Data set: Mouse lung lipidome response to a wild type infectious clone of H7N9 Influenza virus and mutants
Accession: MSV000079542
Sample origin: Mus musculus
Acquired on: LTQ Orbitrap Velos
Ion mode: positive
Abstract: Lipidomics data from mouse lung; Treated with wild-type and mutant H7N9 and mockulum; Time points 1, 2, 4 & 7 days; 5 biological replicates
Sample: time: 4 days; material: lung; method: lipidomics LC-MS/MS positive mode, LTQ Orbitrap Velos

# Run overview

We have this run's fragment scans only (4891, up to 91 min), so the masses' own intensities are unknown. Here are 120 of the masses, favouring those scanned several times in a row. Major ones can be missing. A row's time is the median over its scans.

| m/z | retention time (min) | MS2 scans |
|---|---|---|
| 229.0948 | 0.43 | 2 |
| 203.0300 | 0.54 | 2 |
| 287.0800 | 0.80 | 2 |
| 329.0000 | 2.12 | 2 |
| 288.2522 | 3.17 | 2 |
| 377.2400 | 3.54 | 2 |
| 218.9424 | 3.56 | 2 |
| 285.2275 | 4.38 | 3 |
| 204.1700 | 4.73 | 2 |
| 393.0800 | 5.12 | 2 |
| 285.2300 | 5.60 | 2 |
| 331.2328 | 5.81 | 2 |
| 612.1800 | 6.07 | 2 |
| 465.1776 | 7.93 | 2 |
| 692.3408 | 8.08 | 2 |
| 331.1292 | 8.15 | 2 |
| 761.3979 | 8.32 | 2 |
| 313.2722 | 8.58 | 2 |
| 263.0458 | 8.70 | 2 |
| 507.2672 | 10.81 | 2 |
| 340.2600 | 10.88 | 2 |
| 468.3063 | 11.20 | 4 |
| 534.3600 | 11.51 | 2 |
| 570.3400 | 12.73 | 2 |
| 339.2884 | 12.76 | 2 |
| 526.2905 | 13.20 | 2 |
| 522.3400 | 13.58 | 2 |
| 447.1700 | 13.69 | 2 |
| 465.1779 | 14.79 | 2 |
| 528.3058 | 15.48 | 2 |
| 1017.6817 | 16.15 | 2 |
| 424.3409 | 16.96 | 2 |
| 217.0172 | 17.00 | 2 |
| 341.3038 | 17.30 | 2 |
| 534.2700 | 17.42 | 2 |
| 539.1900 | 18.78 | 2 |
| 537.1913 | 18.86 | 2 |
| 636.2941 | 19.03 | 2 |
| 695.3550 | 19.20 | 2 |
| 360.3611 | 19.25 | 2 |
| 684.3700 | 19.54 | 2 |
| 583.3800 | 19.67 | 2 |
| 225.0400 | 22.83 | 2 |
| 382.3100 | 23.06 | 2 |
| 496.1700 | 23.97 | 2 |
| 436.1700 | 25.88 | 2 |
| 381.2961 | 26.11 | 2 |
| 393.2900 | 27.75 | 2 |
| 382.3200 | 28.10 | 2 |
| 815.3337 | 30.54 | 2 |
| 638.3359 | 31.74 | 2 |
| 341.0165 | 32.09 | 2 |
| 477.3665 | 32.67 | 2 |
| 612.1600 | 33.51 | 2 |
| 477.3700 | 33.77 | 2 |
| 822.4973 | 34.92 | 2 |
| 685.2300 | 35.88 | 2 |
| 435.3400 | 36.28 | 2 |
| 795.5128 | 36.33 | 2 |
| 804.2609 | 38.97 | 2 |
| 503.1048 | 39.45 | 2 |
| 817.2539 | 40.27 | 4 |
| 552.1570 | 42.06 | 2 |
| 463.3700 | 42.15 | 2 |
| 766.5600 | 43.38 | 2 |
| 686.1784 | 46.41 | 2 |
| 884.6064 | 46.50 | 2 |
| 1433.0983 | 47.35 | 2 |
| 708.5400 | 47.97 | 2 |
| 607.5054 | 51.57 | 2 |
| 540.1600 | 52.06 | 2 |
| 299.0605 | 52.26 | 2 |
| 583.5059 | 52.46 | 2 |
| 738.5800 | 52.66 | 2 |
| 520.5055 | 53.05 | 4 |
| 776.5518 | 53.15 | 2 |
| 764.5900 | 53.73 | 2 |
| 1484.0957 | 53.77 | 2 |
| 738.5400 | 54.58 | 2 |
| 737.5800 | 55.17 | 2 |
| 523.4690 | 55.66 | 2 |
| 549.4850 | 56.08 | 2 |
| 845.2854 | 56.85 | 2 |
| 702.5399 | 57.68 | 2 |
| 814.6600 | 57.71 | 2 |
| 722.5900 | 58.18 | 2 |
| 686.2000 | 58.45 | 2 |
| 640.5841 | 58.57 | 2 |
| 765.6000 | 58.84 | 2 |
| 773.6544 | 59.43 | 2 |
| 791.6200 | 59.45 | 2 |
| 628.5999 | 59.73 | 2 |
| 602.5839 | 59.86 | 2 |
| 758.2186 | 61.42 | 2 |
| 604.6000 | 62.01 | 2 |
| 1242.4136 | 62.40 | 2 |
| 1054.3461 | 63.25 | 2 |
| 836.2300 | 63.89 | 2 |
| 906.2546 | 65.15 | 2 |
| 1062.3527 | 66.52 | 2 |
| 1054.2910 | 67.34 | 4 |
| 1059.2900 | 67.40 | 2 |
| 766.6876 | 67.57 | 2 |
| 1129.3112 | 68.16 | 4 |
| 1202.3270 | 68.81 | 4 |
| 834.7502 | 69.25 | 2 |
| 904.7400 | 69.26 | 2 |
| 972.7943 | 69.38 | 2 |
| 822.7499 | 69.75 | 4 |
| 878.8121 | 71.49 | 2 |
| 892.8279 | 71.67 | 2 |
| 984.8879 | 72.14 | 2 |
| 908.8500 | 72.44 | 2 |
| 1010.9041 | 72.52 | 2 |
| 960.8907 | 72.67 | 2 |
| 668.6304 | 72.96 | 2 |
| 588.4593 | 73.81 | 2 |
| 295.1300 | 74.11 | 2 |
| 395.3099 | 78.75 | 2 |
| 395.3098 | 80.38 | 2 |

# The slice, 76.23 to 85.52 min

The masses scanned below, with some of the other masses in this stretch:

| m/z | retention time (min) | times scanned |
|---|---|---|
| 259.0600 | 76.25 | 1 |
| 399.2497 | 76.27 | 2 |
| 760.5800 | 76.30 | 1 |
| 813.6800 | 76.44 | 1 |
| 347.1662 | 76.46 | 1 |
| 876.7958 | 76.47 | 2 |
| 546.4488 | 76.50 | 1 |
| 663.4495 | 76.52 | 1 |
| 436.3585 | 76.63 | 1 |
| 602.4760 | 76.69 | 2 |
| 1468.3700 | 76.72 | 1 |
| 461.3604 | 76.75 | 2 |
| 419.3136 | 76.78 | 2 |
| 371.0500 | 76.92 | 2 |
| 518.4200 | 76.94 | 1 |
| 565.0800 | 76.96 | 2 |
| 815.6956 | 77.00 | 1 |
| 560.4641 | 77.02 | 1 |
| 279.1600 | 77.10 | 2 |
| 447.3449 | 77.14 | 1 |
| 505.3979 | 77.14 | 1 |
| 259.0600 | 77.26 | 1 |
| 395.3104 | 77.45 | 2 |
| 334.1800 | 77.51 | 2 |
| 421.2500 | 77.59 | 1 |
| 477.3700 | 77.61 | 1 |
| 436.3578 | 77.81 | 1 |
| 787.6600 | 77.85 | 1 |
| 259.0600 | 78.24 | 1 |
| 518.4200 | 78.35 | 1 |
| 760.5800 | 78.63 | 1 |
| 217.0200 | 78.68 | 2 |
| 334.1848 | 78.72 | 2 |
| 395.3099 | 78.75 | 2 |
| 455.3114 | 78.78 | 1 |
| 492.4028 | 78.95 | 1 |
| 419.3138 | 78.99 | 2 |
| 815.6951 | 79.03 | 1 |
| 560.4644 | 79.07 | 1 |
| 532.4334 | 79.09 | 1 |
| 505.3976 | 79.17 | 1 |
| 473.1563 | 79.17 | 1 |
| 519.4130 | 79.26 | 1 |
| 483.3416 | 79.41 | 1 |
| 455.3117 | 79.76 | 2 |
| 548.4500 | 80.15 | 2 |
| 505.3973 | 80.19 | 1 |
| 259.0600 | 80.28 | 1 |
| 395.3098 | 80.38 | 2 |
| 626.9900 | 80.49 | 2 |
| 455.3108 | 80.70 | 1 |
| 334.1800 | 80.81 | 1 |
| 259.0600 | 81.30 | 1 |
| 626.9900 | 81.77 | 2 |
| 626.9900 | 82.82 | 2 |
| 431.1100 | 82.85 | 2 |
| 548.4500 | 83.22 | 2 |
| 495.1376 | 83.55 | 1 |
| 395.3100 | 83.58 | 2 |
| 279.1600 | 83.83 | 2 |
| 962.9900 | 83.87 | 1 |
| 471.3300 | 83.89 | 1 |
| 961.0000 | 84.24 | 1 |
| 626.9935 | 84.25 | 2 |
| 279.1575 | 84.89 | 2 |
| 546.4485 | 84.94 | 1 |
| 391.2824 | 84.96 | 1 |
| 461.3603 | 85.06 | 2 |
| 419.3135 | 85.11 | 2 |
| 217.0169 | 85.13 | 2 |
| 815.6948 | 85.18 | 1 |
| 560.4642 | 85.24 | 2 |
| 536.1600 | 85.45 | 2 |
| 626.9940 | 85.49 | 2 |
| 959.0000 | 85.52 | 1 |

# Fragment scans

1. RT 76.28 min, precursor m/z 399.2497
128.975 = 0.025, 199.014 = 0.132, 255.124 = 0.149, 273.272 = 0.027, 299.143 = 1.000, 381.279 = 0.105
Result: Ion formula C18H40O7P+; adduct and structure open. This scan alone may not settle the call. Some main peaks are unassigned, so the spectrum may be mixed.

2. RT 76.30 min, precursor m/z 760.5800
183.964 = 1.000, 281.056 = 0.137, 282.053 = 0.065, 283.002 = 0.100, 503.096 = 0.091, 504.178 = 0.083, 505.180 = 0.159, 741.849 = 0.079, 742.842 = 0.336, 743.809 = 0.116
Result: Tentatively the lipid PC 34:1 (C42H82NO8P, [M+H]+).
Peak assignments: 183.964 C2H3NO7P+ | 281.056 C13H14O5P+

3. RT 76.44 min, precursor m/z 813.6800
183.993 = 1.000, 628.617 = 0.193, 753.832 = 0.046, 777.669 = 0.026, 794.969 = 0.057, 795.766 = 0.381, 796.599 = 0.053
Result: Ion formula probably C47H94N2O6P+. This scan alone may not settle the call.

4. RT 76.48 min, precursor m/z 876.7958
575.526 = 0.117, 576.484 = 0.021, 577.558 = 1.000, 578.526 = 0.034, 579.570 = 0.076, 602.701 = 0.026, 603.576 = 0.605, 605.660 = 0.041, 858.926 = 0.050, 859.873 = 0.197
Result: Ion formula C55H106NO6+; adduct and structure open. This scan alone may not settle the call.

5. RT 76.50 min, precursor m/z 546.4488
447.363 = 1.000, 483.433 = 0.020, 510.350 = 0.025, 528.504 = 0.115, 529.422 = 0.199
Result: Ion formula probably C34H60NO4+.

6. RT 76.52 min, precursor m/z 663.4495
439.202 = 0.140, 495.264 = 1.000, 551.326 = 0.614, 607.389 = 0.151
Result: Likely Tris(2,4-di-tert-butylphenyl)phosphate, CC(C)(C)c1ccc(OP(=O)(Oc2ccc(C(C)(C)C)cc2C(C)(C)C)Oc2ccc(C(C)(C)C)cc2C(C)(C)C)c(C(C)(C)C)c1 (C42H63O4P, [M+H]+). Likely class: Organic phosphoric acids and derivatives.
Chance of each structure for C42H63O4P [M+H]+: Tris(2,4-di-tert-butylphenyl)phosphate, CC(C)(C)c1ccc(OP(=O)(Oc2ccc(C(C)(C)C)cc2C(C)(C)C)Oc2ccc(C(C)(C)C)cc2C(C)(C)C)c(C(C)(C)C)c1, p=80% | tris(3,5-ditert-butylphenyl) phosphate, CC(C)(C)c1cc(OP(=O)(Oc2cc(C(C)(C)C)cc(C(C)(C)C)c2)Oc2cc(C(C)(C)C)cc(C(C)(C)C)c2)cc(C(C)(C)C)c1, p=4% | something else, p=16%
Peak assignments: 439.202 C26H32O4P+ | 495.264 C30H40O4P+ | 551.326 C34H48O4P+ | 607.389 C38H56O4P+ (C4H8 lost)

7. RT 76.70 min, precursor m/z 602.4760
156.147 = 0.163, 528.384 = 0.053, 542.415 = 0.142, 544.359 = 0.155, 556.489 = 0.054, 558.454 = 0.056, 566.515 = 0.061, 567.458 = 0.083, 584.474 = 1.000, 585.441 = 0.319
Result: Ion formula probably C37H64NO5+. This scan alone may not settle the call.

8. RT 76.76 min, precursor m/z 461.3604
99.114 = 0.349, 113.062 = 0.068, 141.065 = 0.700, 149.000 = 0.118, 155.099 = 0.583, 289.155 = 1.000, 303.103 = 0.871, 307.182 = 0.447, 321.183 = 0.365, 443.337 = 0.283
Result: Ion formula C29H49O4+; adduct and structure open. This scan alone may not settle the call. Some main peaks are unassigned, so the spectrum may be mixed.

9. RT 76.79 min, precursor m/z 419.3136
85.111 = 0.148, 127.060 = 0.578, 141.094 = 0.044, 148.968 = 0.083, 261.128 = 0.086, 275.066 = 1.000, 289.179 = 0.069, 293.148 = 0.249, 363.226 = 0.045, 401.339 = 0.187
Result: Ion formula probably C26H43O4+. Some main peaks are unassigned, so the spectrum may be mixed.

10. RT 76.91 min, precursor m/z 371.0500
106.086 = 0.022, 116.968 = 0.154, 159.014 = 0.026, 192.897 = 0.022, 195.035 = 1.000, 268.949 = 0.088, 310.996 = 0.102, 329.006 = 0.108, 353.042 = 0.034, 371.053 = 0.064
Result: Formula candidates: C15H16FN2O4S2+, score 0.33.

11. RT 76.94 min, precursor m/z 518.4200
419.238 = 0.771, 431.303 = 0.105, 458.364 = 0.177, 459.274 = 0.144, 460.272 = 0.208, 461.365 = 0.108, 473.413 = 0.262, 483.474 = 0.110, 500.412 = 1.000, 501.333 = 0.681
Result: Ion formula probably C32H56NO4+. This scan alone may not settle the call.

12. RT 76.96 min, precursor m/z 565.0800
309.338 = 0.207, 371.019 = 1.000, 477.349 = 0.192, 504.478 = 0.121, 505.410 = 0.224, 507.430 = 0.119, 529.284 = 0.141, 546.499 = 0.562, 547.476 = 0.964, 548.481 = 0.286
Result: Ion formula probably C16H27N2O16P2+.

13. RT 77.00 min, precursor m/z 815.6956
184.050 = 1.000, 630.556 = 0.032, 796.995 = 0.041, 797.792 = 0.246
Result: Tentatively the lipid SM 42:1;O2 (C47H95N2O6P, [M+H]+).

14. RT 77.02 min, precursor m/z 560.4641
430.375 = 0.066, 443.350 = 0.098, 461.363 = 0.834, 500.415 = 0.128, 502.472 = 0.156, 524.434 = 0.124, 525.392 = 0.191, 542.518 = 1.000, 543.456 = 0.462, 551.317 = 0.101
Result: Ion formula probably C35H62NO4+. This scan alone may not settle the call.

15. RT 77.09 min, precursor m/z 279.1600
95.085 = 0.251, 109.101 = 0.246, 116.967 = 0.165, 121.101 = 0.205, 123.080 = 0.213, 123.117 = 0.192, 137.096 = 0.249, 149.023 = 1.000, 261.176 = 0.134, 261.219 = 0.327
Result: Small ions: 137.096 C9H13O+, 123.117 C9H15+, 123.080 C8H11O+, 121.101 C9H13+, 109.101 C8H13+, 95.085 C7H11+.

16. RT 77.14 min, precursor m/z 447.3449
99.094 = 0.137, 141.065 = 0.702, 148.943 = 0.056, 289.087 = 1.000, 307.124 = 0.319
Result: Ion formula probably C28H47O4+. This scan alone may not settle the call. Some main peaks are unassigned, so the spectrum may be mixed.

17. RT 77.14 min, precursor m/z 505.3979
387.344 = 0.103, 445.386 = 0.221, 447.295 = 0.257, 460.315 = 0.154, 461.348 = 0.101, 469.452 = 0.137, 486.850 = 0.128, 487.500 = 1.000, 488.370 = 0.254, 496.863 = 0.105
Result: Ion formula probably C30H53N2O4+. This scan alone may not settle the call. Some main peaks are unassigned, so the spectrum may be mixed.

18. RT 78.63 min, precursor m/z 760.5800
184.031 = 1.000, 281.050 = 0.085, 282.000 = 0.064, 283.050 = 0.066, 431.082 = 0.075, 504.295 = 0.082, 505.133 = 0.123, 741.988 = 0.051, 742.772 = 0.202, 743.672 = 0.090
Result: Ion formula C42H83NO8P+; adduct and structure open. Likely class: Glycerophospholipids.

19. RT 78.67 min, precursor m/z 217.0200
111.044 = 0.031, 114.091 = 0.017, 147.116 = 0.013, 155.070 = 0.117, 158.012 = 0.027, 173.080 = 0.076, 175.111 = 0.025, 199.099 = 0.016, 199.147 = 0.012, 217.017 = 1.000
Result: Unassigned.

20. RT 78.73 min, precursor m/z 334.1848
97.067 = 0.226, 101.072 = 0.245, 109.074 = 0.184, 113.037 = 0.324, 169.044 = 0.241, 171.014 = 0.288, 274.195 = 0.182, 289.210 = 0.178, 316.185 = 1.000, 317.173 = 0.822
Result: Small ions: 113.037 C9H5+.

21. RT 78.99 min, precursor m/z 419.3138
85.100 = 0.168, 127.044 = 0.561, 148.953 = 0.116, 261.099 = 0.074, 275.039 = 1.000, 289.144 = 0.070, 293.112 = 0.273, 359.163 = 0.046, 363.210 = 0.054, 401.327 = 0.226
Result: Ion formula probably C26H43O4+. This scan alone may not settle the call. Some main peaks are unassigned, so the spectrum may be mixed.

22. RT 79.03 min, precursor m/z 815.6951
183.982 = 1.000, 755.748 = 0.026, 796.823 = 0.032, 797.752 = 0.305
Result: Ion formula probably C47H96N2O6P+. This scan alone may not settle the call. Some main peaks are unassigned, so the spectrum may be mixed.

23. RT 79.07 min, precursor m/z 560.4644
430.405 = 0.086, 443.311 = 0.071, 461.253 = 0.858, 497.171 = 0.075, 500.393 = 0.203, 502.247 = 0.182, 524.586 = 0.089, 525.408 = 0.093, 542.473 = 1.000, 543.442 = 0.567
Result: Ion formula C35H62NO4+; adduct and structure open. This scan alone may not settle the call. Some main peaks are unassigned, so the spectrum may be mixed.

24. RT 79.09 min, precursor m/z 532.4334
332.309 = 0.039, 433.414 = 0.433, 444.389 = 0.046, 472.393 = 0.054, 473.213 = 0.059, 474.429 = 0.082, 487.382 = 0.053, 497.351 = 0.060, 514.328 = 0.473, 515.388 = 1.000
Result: Ion formula probably C33H58NO4+. This scan alone may not settle the call. Some main peaks are unassigned, so the spectrum may be mixed.

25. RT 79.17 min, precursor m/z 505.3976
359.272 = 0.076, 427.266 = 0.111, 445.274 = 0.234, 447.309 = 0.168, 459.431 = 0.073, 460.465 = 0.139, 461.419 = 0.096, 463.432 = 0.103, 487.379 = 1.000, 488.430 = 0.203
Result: Ion formula probably C30H53N2O4+. This scan alone may not settle the call. Some main peaks are unassigned, so the spectrum may be mixed.

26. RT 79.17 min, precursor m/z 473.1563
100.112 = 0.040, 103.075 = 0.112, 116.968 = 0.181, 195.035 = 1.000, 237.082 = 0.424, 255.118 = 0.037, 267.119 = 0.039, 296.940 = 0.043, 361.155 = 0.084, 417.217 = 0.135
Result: Formula candidates: C20H29N2O9S+, score 0.10. Small ions: 103.075 C5H11O2+.

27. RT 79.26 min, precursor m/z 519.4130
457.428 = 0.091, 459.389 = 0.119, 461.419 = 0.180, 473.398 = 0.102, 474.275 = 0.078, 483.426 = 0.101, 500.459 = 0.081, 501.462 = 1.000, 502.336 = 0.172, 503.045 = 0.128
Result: Ion formula probably C31H55N2O4+. This scan alone may not settle the call. Some main peaks are unassigned, so the spectrum may be mixed.

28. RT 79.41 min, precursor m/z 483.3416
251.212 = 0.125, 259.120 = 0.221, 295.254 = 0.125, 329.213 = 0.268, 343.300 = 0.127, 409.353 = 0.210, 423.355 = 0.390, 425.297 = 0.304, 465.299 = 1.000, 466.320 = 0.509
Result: Ion formula C29H48NaO4+; adduct and structure open. This ion alone may not settle the call.

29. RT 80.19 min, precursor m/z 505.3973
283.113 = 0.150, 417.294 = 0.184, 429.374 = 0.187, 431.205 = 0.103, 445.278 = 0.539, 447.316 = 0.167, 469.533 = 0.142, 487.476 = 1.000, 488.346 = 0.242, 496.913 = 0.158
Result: Ion formula probably C30H53N2O4+. This scan alone may not settle the call. Some main peaks are unassigned, so the spectrum may be mixed.

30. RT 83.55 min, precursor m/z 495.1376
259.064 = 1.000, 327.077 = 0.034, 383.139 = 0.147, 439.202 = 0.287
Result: Formula candidates: C20H28N2NaO9S+, score 0.16.

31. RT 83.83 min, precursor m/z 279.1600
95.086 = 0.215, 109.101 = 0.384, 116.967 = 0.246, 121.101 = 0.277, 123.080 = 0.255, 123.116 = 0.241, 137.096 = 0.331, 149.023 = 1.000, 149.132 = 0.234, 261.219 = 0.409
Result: Small ions: 149.132 C11H17+, 137.096 C9H13O+, 123.116 C9H15+, 123.080 C8H11O+, 121.101 C9H13+, 109.101 C8H13+, 95.086 C7H11+.

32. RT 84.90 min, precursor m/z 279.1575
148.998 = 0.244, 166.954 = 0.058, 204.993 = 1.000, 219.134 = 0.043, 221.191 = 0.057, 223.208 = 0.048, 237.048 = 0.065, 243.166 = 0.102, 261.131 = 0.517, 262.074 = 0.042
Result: Ion formula C16H23O4+; adduct and structure open. This scan alone may not settle the call. Some main peaks are unassigned, so the spectrum may be mixed.

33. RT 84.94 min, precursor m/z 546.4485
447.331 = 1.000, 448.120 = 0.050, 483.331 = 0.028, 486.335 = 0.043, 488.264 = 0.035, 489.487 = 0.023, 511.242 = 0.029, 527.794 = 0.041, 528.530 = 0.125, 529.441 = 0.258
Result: Ion formula probably C34H60NO4+. This scan alone may not settle the call.
Peak assignments: 447.331 C27H45NO4+•

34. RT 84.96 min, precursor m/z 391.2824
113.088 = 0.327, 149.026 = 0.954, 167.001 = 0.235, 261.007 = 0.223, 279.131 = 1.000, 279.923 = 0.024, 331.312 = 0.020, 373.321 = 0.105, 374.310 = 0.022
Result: Ion formula probably C24H39O4+. This scan alone may not settle the call. Some main peaks are unassigned, so the spectrum may be mixed.

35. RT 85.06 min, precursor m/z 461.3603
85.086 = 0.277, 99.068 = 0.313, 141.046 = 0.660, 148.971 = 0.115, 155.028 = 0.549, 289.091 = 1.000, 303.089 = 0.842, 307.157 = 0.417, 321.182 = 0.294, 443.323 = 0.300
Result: Ion formula C29H49O4+; adduct and structure open. This scan alone may not settle the call. Some main peaks are unassigned, so the spectrum may be mixed.

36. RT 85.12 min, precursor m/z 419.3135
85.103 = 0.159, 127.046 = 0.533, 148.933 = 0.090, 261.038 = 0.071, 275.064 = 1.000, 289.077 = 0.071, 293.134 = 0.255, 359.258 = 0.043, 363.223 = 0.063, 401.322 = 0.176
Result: Ion formula probably C26H43O4+. This scan alone may not settle the call. Some main peaks are unassigned, so the spectrum may be mixed.

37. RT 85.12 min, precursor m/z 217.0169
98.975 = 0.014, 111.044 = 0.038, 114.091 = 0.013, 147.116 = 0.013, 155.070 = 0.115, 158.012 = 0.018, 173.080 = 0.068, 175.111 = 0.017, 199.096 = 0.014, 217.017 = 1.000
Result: Small ions: 111.044 C6H7O2+.

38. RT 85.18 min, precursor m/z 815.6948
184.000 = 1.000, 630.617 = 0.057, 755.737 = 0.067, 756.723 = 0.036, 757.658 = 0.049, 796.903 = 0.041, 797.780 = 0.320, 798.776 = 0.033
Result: Ion formula probably C47H96N2O6P+. This scan alone may not settle the call.
Peak assignments: 184.000 C3H7NO6P+ | 630.617 C42H80NO2+ | 757.658 C44H90N2O5P+ (C3H6O lost)

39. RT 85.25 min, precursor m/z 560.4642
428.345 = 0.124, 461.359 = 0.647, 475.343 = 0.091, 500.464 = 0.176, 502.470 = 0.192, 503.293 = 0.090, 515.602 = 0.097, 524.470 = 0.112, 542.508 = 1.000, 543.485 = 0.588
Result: Ion formula probably C35H62NO4+. This scan alone may not settle the call.

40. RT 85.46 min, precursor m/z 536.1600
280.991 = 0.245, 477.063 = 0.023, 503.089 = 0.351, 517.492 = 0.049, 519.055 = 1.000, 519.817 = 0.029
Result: Likely siloxane background ion. This scan alone may not settle the call.

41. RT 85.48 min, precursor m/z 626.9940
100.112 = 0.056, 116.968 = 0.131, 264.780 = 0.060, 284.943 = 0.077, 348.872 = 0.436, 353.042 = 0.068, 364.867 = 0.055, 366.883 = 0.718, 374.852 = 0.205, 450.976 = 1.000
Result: Likely inorganic or metal-containing ion.

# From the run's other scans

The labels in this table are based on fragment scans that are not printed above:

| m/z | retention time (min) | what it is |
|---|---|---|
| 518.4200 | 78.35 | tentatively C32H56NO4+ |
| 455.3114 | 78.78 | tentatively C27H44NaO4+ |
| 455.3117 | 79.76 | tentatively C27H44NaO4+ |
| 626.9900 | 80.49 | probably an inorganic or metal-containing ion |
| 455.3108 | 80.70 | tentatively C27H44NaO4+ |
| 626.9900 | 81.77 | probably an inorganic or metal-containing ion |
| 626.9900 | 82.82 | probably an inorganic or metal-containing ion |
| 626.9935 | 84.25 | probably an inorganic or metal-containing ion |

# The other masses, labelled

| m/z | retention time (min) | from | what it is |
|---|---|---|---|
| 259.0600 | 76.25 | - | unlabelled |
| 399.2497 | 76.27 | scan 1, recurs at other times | probably C18H40O7P+ (the spectrum may be mixed) (perhaps background, or a peak's tail) |
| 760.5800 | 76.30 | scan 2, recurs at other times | tentatively PC 34:1, C42H82NO8P [M+H]+ (perhaps background, or a peak's tail) |
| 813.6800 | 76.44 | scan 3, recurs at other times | tentatively C47H94N2O6P+ (perhaps background, or a peak's tail) |
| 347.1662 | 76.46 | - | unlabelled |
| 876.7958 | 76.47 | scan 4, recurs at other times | probably C55H106NO6+ (perhaps background, or a peak's tail) |
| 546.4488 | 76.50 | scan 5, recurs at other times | tentatively C34H60NO4+ (perhaps background, or a peak's tail) |
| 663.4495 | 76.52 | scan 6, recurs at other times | likely Tris(2,4-di-tert-butylphenyl)phosphate, C42H63O4P [M+H]+, usually a lab contaminant (perhaps background, or a peak's tail) |
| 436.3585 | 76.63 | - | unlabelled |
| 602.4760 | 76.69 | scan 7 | tentatively C37H64NO5+ |
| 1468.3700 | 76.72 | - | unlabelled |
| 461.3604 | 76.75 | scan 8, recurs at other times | probably C29H49O4+ (the spectrum may be mixed) (perhaps background, or a peak's tail) |
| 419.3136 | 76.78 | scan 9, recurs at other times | tentatively C26H43O4+ (the spectrum may be mixed) (perhaps background, or a peak's tail) |
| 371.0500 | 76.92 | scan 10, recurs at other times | unlabelled (perhaps background, or a peak's tail) |
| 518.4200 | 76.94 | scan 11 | tentatively C32H56NO4+ |
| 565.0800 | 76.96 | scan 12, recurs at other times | tentatively C16H27N2O16P2+ (perhaps background, or a peak's tail) |
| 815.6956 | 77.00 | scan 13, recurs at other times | tentatively SM 42:1;O2, C47H95N2O6P [M+H]+ (perhaps background, or a peak's tail) |
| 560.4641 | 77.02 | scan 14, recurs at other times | tentatively C35H62NO4+ (perhaps background, or a peak's tail) |
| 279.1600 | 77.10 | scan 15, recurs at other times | unlabelled (perhaps background, or a peak's tail) |
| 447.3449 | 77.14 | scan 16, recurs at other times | tentatively C28H47O4+ (the spectrum may be mixed) (perhaps background, or a peak's tail) |
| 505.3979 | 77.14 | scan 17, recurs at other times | tentatively C30H53N2O4+ (the spectrum may be mixed) (perhaps background, or a peak's tail) |
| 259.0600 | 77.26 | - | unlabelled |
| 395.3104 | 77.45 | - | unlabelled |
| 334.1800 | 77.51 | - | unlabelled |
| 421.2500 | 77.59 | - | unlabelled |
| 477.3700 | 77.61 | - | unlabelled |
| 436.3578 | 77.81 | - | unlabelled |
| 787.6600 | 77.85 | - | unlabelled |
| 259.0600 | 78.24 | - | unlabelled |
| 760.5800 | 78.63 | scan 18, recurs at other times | C42H83NO8P+ (perhaps background, or a peak's tail) |
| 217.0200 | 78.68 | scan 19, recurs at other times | unlabelled (perhaps background, or a peak's tail) |
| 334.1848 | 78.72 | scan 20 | unlabelled |
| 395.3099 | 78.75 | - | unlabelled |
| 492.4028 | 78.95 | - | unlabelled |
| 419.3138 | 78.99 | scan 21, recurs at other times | tentatively C26H43O4+ (the spectrum may be mixed) (perhaps background, or a peak's tail) |
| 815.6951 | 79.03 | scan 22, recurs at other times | tentatively C47H96N2O6P+ (the spectrum may be mixed) (perhaps background, or a peak's tail) |
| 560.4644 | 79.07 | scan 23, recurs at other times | probably C35H62NO4+ (the spectrum may be mixed) (perhaps background, or a peak's tail) |
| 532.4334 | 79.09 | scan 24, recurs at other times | tentatively C33H58NO4+ (the spectrum may be mixed) (perhaps background, or a peak's tail) |
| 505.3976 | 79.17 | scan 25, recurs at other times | tentatively C30H53N2O4+ (the spectrum may be mixed) (perhaps background, or a peak's tail) |
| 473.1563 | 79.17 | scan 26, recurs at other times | unlabelled (perhaps background, or a peak's tail) |
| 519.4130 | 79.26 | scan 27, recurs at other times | tentatively C31H55N2O4+ (the spectrum may be mixed) (perhaps background, or a peak's tail) |
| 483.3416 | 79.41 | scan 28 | probably C29H48NaO4+ |
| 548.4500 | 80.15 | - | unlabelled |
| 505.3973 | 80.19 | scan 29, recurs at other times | tentatively C30H53N2O4+ (the spectrum may be mixed) (perhaps background, or a peak's tail) |
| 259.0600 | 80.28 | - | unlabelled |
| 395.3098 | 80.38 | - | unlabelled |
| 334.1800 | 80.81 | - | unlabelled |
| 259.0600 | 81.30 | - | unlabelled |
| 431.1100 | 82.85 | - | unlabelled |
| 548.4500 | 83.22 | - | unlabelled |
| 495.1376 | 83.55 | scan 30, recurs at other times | unlabelled (perhaps background, or a peak's tail) |
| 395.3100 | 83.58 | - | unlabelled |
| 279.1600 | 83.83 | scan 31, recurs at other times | unlabelled (perhaps background, or a peak's tail) |
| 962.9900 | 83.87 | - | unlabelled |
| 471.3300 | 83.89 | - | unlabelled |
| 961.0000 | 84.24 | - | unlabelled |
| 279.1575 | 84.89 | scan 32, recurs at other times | probably C16H23O4+ (the spectrum may be mixed) (perhaps background, or a peak's tail) |
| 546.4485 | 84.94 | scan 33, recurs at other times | tentatively C34H60NO4+ (perhaps background, or a peak's tail) |
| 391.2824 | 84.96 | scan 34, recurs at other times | tentatively C24H39O4+ (the spectrum may be mixed) (perhaps background, or a peak's tail) |
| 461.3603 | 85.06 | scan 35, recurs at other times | probably C29H49O4+ (the spectrum may be mixed) (perhaps background, or a peak's tail) |
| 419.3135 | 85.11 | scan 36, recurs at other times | tentatively C26H43O4+ (the spectrum may be mixed) (perhaps background, or a peak's tail) |
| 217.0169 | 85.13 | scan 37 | unlabelled |
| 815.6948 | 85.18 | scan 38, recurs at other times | tentatively C47H96N2O6P+ (perhaps background, or a peak's tail) |
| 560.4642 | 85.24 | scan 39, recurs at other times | tentatively C35H62NO4+ (perhaps background, or a peak's tail) |
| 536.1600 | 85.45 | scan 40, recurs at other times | probably a siloxane background ion (perhaps background, or a peak's tail) |
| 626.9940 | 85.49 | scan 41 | probably an inorganic or metal-containing ion |
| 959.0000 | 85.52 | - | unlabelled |